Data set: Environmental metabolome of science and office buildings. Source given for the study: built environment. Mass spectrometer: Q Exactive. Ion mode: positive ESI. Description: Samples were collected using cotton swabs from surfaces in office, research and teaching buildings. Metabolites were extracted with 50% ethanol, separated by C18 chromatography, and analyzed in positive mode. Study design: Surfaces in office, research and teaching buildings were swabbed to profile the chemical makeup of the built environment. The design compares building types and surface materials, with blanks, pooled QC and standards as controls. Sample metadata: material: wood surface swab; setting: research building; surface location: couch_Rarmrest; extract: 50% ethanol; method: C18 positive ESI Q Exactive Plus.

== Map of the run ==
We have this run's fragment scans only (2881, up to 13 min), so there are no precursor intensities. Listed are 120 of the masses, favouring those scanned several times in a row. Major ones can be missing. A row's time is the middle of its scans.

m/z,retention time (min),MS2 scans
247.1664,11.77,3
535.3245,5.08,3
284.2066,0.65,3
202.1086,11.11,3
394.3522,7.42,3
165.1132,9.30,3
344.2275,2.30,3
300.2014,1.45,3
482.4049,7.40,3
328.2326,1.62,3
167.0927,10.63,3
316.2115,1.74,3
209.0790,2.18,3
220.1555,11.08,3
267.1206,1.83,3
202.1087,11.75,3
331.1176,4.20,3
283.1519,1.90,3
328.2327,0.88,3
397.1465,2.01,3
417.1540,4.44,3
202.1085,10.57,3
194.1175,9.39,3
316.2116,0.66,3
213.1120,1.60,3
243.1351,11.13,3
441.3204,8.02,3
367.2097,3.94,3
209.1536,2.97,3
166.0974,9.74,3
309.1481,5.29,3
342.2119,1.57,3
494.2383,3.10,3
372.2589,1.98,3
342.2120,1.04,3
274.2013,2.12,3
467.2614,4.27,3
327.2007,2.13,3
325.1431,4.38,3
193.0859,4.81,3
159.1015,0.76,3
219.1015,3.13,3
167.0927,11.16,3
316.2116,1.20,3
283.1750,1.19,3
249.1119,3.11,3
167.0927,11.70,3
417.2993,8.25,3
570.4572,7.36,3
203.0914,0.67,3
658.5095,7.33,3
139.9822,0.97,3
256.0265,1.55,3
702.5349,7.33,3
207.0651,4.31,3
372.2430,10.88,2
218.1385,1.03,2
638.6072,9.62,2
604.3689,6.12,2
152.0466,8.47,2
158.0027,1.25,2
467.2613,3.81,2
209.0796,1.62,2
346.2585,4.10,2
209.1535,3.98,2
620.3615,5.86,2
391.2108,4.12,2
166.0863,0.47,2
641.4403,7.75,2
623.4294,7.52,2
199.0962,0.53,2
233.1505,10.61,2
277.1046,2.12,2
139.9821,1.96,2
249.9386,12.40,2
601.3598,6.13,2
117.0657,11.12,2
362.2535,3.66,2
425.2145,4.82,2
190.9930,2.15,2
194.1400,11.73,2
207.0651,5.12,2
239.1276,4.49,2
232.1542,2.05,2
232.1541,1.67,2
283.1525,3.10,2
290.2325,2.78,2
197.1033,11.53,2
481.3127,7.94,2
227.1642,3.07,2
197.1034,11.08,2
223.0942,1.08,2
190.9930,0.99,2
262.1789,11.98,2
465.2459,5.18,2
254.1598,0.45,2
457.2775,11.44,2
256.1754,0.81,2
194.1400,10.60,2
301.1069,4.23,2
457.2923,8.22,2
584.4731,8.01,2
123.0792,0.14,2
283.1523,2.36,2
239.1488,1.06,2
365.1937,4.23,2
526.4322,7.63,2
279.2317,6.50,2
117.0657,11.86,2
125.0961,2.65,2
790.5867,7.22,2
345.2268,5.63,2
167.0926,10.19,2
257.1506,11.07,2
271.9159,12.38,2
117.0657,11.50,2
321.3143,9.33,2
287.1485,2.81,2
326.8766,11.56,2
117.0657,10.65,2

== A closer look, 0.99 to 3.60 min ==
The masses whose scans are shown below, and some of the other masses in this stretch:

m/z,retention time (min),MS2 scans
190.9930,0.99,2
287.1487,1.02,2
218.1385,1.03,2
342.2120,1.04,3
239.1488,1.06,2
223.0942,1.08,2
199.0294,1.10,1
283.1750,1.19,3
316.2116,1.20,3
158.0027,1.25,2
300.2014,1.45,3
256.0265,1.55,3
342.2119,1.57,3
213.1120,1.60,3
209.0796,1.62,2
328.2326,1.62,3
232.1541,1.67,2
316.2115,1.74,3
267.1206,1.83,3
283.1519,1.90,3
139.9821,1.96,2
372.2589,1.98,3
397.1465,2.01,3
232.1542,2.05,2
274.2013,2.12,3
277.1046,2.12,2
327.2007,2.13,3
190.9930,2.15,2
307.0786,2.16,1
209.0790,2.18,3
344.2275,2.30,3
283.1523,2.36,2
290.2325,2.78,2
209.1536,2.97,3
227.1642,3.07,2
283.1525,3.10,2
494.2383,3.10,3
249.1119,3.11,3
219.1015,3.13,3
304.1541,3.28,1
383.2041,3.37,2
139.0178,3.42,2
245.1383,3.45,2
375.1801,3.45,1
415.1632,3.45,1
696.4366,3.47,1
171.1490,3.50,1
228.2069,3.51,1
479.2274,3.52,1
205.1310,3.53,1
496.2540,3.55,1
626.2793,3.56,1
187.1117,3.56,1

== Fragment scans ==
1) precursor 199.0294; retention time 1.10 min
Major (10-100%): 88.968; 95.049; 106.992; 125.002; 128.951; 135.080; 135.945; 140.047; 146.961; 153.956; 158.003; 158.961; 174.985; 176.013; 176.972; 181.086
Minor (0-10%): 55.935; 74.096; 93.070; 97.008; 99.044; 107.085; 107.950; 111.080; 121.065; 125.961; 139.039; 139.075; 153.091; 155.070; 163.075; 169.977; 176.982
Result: Unassigned.

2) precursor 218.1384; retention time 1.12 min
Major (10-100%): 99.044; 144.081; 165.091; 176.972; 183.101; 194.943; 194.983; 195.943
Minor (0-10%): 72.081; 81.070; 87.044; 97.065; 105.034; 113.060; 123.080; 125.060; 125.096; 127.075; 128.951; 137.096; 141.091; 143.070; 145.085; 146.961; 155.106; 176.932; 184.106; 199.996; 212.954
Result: Likely formula C10H16O4 ([M+NH4]+, ion C10H20NO4+).

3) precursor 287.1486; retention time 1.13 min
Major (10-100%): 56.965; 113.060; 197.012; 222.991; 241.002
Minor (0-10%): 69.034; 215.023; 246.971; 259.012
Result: Tentatively C=C(C)C(=O)OCCOCCOCCOC(=O)C(=C)C (C14H22O6, [M+H]+).
Annotated peaks:
- 113.060: C6H9O2+ loss of C8H14O4
- 69.034: C4H5O+
Ranked candidates for C14H22O6 [M+H]+:
- C=C(C)C(=O)OCCOCCOCCOC(=O)C(=C)C 53%
- none of these 47%

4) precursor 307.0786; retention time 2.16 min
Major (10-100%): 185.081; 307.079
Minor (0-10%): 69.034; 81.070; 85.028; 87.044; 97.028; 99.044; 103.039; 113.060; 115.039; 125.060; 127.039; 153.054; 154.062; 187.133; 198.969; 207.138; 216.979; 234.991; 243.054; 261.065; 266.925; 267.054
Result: Tentative formulas, best first: C13H16NaO7+ 0.35. Fragments with one fitting formula: 153.054 C8H9O3+, 127.039 C6H7O3+, 125.060 C7H9O2+, 115.039 C5H7O3+, 113.060 C6H9O2+, 103.039 C4H7O3+, 99.044 C5H7O2+, 97.028 C5H5O2+, 87.044 C4H7O2+, 85.028 C4H5O2+, 69.034 C4H5O+.

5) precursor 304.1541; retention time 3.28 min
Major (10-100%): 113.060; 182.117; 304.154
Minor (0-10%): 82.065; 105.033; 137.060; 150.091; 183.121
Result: Tentative: Cocaine (C17H21NO4, [M+H]+), COC(=O)C1C(OC(=O)c2ccccc2)CC2CCC1N2C, or a close isomer. (Benzenoids > Benzene and substituted derivatives).
Annotated peaks:
- 304.154: precursor
- 182.117: C10H16NO2+ loss of C7H6O2
- 150.091: C9H12NO+ loss of C8H10O3
- 105.033: C7H5O+ loss of C10H17NO3
- 82.065: C5H8N+

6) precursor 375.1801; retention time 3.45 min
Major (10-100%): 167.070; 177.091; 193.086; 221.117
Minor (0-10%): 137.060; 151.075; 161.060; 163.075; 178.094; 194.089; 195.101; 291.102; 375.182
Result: Likely formula C21H26O6 ([M+H]+, ion C21H27O6+).
Annotated peaks:
- 375.182: precursor
- 291.102: C19H15O3+
- 221.117: C13H17O3+ loss of C8H10O3
- 195.101: C11H15O3+ loss of C10H12O3
- 193.086: C11H13O3+ loss of C10H14O3
- 177.091: C11H13O2+ loss of C10H14O4
- 167.070: C9H11O3+
- 163.075: C10H11O2+
- 161.060: C10H9O2+
- 151.075: C9H11O2+
- 137.060: C8H9O2+
Ranked candidates for C21H26O6 [M+H]+:
- Hexahydrocurcumin, COc1cc(CCC(=O)CC(O)CCc2ccc(O)c(OC)c2)ccc1O 5%
- CC=Cc1cc(OC)c(O)c(C(CO)Cc2cc(OC)c(O)c(OC)c2)c1 4%
- COc1cc(C2Oc3c(OC)cc(CCCO)cc3C2C)cc(OC)c1O (in silico) 4%
- none of these 87%

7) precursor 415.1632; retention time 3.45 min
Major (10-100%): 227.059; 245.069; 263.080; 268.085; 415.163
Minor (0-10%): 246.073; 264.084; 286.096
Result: Not annotated.

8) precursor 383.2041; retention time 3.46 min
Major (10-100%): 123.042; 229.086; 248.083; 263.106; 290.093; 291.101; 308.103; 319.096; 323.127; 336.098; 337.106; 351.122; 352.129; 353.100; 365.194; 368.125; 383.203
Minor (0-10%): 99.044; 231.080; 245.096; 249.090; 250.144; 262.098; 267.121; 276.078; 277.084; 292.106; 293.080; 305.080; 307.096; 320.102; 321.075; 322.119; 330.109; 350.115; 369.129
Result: Best ion formula, uncertain: C18H32NaO7+. This scan alone may not settle the call.

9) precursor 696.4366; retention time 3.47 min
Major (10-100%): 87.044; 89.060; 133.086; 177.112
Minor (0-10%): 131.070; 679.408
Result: [M+NH4]+ of C30H62O16, probably HO-PEG15-OH, OCCOCCOCCOCCOCCOCCOCCOCCOCCOCCOCCOCCOCCOCCOCCO. Likely class: Organooxygen compounds.
Annotated peaks:
- 679.408: C30H63O16+ loss of NH3
- 177.112: C8H17O4+
- 133.086: C6H13O3+
- 131.070: C6H11O3+
- 89.060: C4H9O2+
- 87.044: C4H7O2+
Ranked candidates for C30H62O16 [M+NH4]+:
- HO-PEG15-OH, OCCOCCOCCOCCOCCOCCOCCOCCOCCOCCOCCOCCOCCOCCOCCO 89%
- none of these 11%

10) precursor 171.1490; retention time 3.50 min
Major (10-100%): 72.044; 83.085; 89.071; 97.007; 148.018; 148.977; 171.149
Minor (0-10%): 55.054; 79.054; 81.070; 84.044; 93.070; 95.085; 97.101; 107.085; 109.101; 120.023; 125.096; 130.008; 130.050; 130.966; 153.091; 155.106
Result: [M+H]+ of C9H18N2O; a weak lead is 3-Cyclohexyl-1,1-dimethylurea, CN(C)C(=O)NC1CCCCC1 or something close to it.
Annotated peaks:
- 171.149: precursor
- 125.096: C8H13O+ loss of CH6N2
- 109.101: C8H13+ loss of CH6N2O
- 107.085: C8H11+
- 97.101: C7H13+ loss of C2H6N2O
- 95.085: C7H11+ loss of C2H8N2O
- 93.070: C7H9+
- 89.071: C3H9N2O+ loss of C6H10
- 84.044: C4H6NO+ loss of C5H13N
- 83.085: C6H11+ loss of C3H8N2O
- 81.070: C6H9+ loss of C3H10N2O
- 79.054: C6H7+
- 72.044: C3H6NO+ loss of C6H13N
- 55.054: C4H7+ loss of C5H12N2O
Ranked candidates for C9H18N2O [M+H]+:
- 3-Cyclohexyl-1,1-dimethylurea, CN(C)C(=O)NC1CCCCC1 47%
- none of these 53%

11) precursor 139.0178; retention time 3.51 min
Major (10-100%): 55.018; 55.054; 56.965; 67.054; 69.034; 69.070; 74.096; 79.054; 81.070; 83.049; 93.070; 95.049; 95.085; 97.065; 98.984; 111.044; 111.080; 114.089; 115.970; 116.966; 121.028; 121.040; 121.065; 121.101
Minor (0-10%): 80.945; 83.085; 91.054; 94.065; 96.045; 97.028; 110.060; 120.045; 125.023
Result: Fragments with one fitting formula: 55.054 C4H7+.

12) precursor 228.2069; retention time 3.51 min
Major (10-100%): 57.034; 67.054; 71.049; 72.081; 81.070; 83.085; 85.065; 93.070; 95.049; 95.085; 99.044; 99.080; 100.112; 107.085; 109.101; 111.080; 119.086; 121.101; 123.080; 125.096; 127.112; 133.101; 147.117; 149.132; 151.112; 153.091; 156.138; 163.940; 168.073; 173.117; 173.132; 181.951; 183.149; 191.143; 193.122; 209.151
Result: Best ion formula, uncertain: C12H26N3O+. This spectrum alone may not be enough to confirm it.
Annotated peaks:
- 183.149: C10H19N2O+ loss of C2H7N
- 156.138: C9H18NO+ loss of C3H8N2
- 149.132: C11H17+
- 127.112: C8H15O+ loss of C4H11N3
- 125.096: C8H13O+ loss of C4H13N3
- 123.080: C8H11O+
- 121.101: C9H13+
- 119.086: C9H11+
- 111.080: C7H11O+ loss of C5H15N3
- 109.101: C8H13+ loss of C4H13N3O
- 107.085: C8H11+
- 100.112: C6H14N+ loss of C6H12N2O
- 99.080: C6H11O+ loss of C6H15N3
- 95.085: C7H11+ loss of C5H15N3O
- 95.049: C6H7O+
- 93.070: C7H9+
- 85.065: C5H9O+ loss of C7H17N3
- 83.085: C6H11+ loss of C6H15N3O
- 81.070: C6H9+ loss of C6H17N3O
- 72.081: C4H10N+ loss of C8H16N2O
- 71.049: C4H7O+ loss of C8H19N3
- 67.054: C5H7+ loss of C7H19N3O
- 57.034: C3H5O+ loss of C9H21N3

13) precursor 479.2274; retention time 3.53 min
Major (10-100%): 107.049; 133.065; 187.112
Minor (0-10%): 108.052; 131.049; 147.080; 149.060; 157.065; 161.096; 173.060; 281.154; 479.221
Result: [M+H]+ of C25H34O9; a weak lead is OCC1OC(OC(CCc2ccc(O)cc2)CC(O)CCc2ccc(O)cc2)C(O)C(O)C1O or something close to it.
Annotated peaks:
- 281.154: C19H21O2+ loss of C6H14O7
- 187.112: C13H15O+
- 173.060: C11H9O2+
- 161.096: C11H13O+
- 157.065: C11H9O+
- 149.060: C9H9O2+
- 147.080: C10H11O+
- 133.065: C9H9O+
- 131.049: C9H7O+
- 107.049: C7H7O+

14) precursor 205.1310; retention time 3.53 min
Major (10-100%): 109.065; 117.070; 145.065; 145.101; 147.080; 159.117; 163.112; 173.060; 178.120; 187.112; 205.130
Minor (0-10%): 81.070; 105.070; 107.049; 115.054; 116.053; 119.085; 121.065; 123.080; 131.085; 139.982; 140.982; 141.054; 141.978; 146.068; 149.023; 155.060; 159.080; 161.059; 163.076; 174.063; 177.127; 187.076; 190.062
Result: Best ion formula, uncertain: C10H18N2NaO+. This scan alone may not settle the call. Much of the strong signal is not assigned to this ion.

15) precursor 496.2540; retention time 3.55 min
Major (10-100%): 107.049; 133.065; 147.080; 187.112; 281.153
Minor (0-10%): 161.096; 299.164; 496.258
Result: Comes out with scan 13, and the two masses fit one molecule, C25H34O9, as [M+H]+ there and [M+NH4]+ here. [M+NH4]+ of C25H34O9; a weak lead is OCC1OC(OC(CCc2ccc(O)cc2)CC(O)CCc2ccc(O)cc2)C(O)C(O)C1O or something close to it.
Annotated peaks:
- 496.258: precursor
- 299.164: C19H23O3+ loss of C6H15NO6
- 187.112: C13H15O+
- 161.096: C11H13O+
- 147.080: C10H11O+
- 133.065: C9H9O+
- 107.049: C7H7O+

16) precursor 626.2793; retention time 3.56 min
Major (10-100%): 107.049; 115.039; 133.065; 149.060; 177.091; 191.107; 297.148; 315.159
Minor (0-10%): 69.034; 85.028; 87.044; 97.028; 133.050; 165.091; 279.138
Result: Likely formula C30H40O13 ([M+NH4]+, ion C30H44NO13+). Likely class: Diarylheptanoids.
Annotated peaks:
- 315.159: C19H23O4+
- 297.148: C19H21O3+
- 279.138: C19H19O2+
- 191.107: C12H15O2+
- 177.091: C11H13O2+
- 165.091: C10H13O2+
- 149.060: C9H9O2+
- 133.065: C9H9O+
- 133.050: C5H9O4+
- 115.039: C5H7O3+
- 107.049: C7H7O+
- 97.028: C5H5O2+
- 87.044: C4H7O2+
- 85.028: C4H5O2+
- 69.034: C4H5O+
Ranked candidates for C30H40O13 [M+NH4]+:
- O=C(CCc1ccc(O)cc1)CC(CCc1ccc(O)cc1)OC1OC(CO)C(O)C(O)C1OC1OCC(O)(CO)C1O 5%
- O=C(CCc1ccc(O)cc1)CC(CCc1ccc(O)cc1)OC1OC(COC2OC(CO)C(O)C2O)C(O)C(O)C1O 4%
- O=C(CCc1ccc(O)cc1)CC(CCc1ccc(O)cc1)OC1OC(COC2OCC(O)(CO)C2O)C(O)C(O)C1O 4%
- O=C(CCc1ccc(O)cc1)CC(CCc1ccc(O)cc1)OC1OCC(O)C(OC2OC(CO)C(O)C(O)C2O)C1O 3%
- none of these 84%

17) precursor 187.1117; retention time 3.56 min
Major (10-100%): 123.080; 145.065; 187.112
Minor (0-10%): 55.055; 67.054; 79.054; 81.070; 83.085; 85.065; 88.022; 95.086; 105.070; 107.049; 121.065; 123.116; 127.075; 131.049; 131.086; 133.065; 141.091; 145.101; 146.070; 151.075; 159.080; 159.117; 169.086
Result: Ion formula C13H15O+; adduct and structure open.
Annotated peaks:
- 187.112: precursor
- 159.117: C12H15+ loss of CO
- 159.080: C11H11O+ loss of C2H4
- 145.101: C11H13+ loss of C2H2O
- 145.065: C10H9O+ loss of C3H6
- 133.065: C9H9O+ loss of C4H6
- 131.086: C10H11+ loss of C3H4O
- 131.049: C9H7O+ loss of C4H8
- 123.080: C8H11O+ loss of C5H4
- 121.065: C8H9O+ loss of C5H6
- 107.049: C7H7O+ loss of C6H8
- 105.070: C8H9+ loss of C5H6O
- 95.086: C7H11+ loss of C6H4O
- 85.065: C5H9O+ loss of C8H6
- 83.085: C6H11+ loss of C7H4O
- 81.070: C6H9+ loss of C7H6O
- 79.054: C6H7+ loss of C7H8O
- 67.054: C5H7+ loss of C8H8O
- 55.055: C4H7+ loss of C9H8O

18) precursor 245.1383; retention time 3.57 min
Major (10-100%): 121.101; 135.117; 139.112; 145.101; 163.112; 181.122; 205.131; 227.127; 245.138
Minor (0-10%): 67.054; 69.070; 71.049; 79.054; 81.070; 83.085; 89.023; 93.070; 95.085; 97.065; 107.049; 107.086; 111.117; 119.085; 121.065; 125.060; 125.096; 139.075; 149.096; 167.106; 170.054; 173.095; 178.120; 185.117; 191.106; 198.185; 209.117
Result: Likely formula C12H20O5 ([M+H]+, ion C12H21O5+).
Annotated peaks:
- 245.138: precursor
- 227.127: C12H19O4+ loss of H2O
- 209.117: C12H17O3+ loss of 2 H2O
- 191.106: C12H15O2+ loss of 3 H2O
- 185.117: C10H17O3+ loss of C2H4O2
- 181.122: C11H17O2+ loss of CH2O2 + H2O
- 173.095: C12H13O+
- 167.106: C10H15O2+ loss of C2H6O3
- 163.112: C11H15O+
- 149.096: C10H13O+
- 145.101: C11H13+
- 139.112: C9H15O+ loss of C3H6O4
- 139.075: C8H11O2+ loss of C4H10O3
- 135.117: C10H15+ loss of C2H6O5
- 125.096: C8H13O+ loss of C4H8O4
- 125.060: C7H9O2+ loss of C5H12O3
- 121.101: C9H13+ loss of C3H8O5
- 121.065: C8H9O+
- 119.085: C9H11+
- 111.117: C8H15+ loss of C4H6O5
- 107.086: C8H11+ loss of C4H10O5
- 107.049: C7H7O+
- 97.065: C6H9O+ loss of C6H12O4
- 95.085: C7H11+ loss of C5H10O5
- 93.070: C7H9+ loss of C5H12O5
- 89.023: C3H5O3+ loss of C9H16O2
- 83.085: C6H11+ loss of C6H10O5
- 81.070: C6H9+ loss of C6H12O5
- 79.054: C6H7+ loss of C6H14O5
- 71.049: C4H7O+ loss of C8H14O4
- 69.070: C5H9+ loss of C7H12O5
- 67.054: C5H7+ loss of C7H14O5

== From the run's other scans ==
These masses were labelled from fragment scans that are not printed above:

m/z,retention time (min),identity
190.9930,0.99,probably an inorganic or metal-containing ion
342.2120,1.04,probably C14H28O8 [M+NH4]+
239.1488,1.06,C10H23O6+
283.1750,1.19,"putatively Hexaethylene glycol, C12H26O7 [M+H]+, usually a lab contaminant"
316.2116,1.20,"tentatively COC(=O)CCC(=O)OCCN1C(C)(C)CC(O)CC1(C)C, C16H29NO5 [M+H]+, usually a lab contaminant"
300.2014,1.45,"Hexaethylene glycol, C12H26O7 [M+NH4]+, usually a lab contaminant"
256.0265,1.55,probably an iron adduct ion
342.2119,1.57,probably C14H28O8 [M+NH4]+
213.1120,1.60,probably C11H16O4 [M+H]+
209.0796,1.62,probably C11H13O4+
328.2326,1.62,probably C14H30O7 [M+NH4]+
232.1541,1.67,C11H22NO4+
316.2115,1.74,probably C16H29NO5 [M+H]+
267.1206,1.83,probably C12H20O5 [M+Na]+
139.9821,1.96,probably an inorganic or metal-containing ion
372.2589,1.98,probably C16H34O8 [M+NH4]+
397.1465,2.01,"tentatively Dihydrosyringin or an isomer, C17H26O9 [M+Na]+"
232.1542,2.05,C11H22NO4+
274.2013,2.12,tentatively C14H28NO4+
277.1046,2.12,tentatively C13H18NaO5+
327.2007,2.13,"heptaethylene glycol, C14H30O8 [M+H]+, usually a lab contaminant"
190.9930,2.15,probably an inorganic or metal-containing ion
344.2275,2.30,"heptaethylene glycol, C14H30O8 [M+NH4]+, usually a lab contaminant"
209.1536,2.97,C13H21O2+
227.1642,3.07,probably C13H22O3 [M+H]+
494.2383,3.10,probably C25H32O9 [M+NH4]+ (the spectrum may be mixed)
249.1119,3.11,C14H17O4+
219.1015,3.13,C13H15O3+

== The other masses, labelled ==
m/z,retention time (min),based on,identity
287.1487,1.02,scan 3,"tentatively C=C(C)C(=O)OCCOCCOCCOC(=O)C(=C)C, C14H22O6 [M+H]+, usually a lab contaminant"
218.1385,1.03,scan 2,probably C10H16O4 [M+NH4]+
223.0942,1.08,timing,probably [M+Na]+ of the molecule that gives 218.1385 (C10H16O4)
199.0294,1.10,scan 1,no label
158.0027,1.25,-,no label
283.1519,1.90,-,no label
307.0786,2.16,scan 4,no label
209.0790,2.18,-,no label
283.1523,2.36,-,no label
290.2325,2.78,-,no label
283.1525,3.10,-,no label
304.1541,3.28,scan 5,"tentatively Cocaine or an isomer, C17H21NO4 [M+H]+"
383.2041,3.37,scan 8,tentatively C18H32NaO7+
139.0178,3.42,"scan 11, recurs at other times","no label (perhaps background, or a peak's tail)"
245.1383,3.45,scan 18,probably C12H20O5 [M+H]+
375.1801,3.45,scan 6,probably C21H26O6 [M+H]+
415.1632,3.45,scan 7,no label
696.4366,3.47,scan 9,"likely HO-PEG15-OH, C30H62O16 [M+NH4]+, usually a lab contaminant"
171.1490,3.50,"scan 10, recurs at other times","tentatively 3-Cyclohexyl-1,1-dimethylurea or an isomer, C9H18N2O [M+H]+ (perhaps background, or a peak's tail)"
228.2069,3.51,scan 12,tentatively C12H26N3O+
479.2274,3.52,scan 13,"tentatively OCC1OC(OC(CCc2ccc(O)cc2)CC(O)CCc2ccc(O)cc2)C(O)C(O)C1O or an isomer, C25H34O9 [M+H]+"
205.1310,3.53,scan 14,tentatively C10H18N2NaO+ (the spectrum may be mixed)
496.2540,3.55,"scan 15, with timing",probably [M+NH4]+ of the molecule that gives 479.2274 (C25H34O9)
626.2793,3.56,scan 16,probably C30H40O13 [M+NH4]+
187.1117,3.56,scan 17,C13H15O+

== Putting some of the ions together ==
- At 1.03 min, 2 masses probably come from one molecule, C10H16O4: 218.1385 [M+NH4]+ and 223.0942 [M+Na]+.
- At 3.52 min, 2 masses probably come from one molecule, tentatively OCC1OC(OC(CCc2ccc(O)cc2)CC(O)CCc2ccc(O)cc2)C(O)C(O)C1O or an isomer (C25H34O9): 479.2274 [M+H]+ and 496.2540 [M+NH4]+.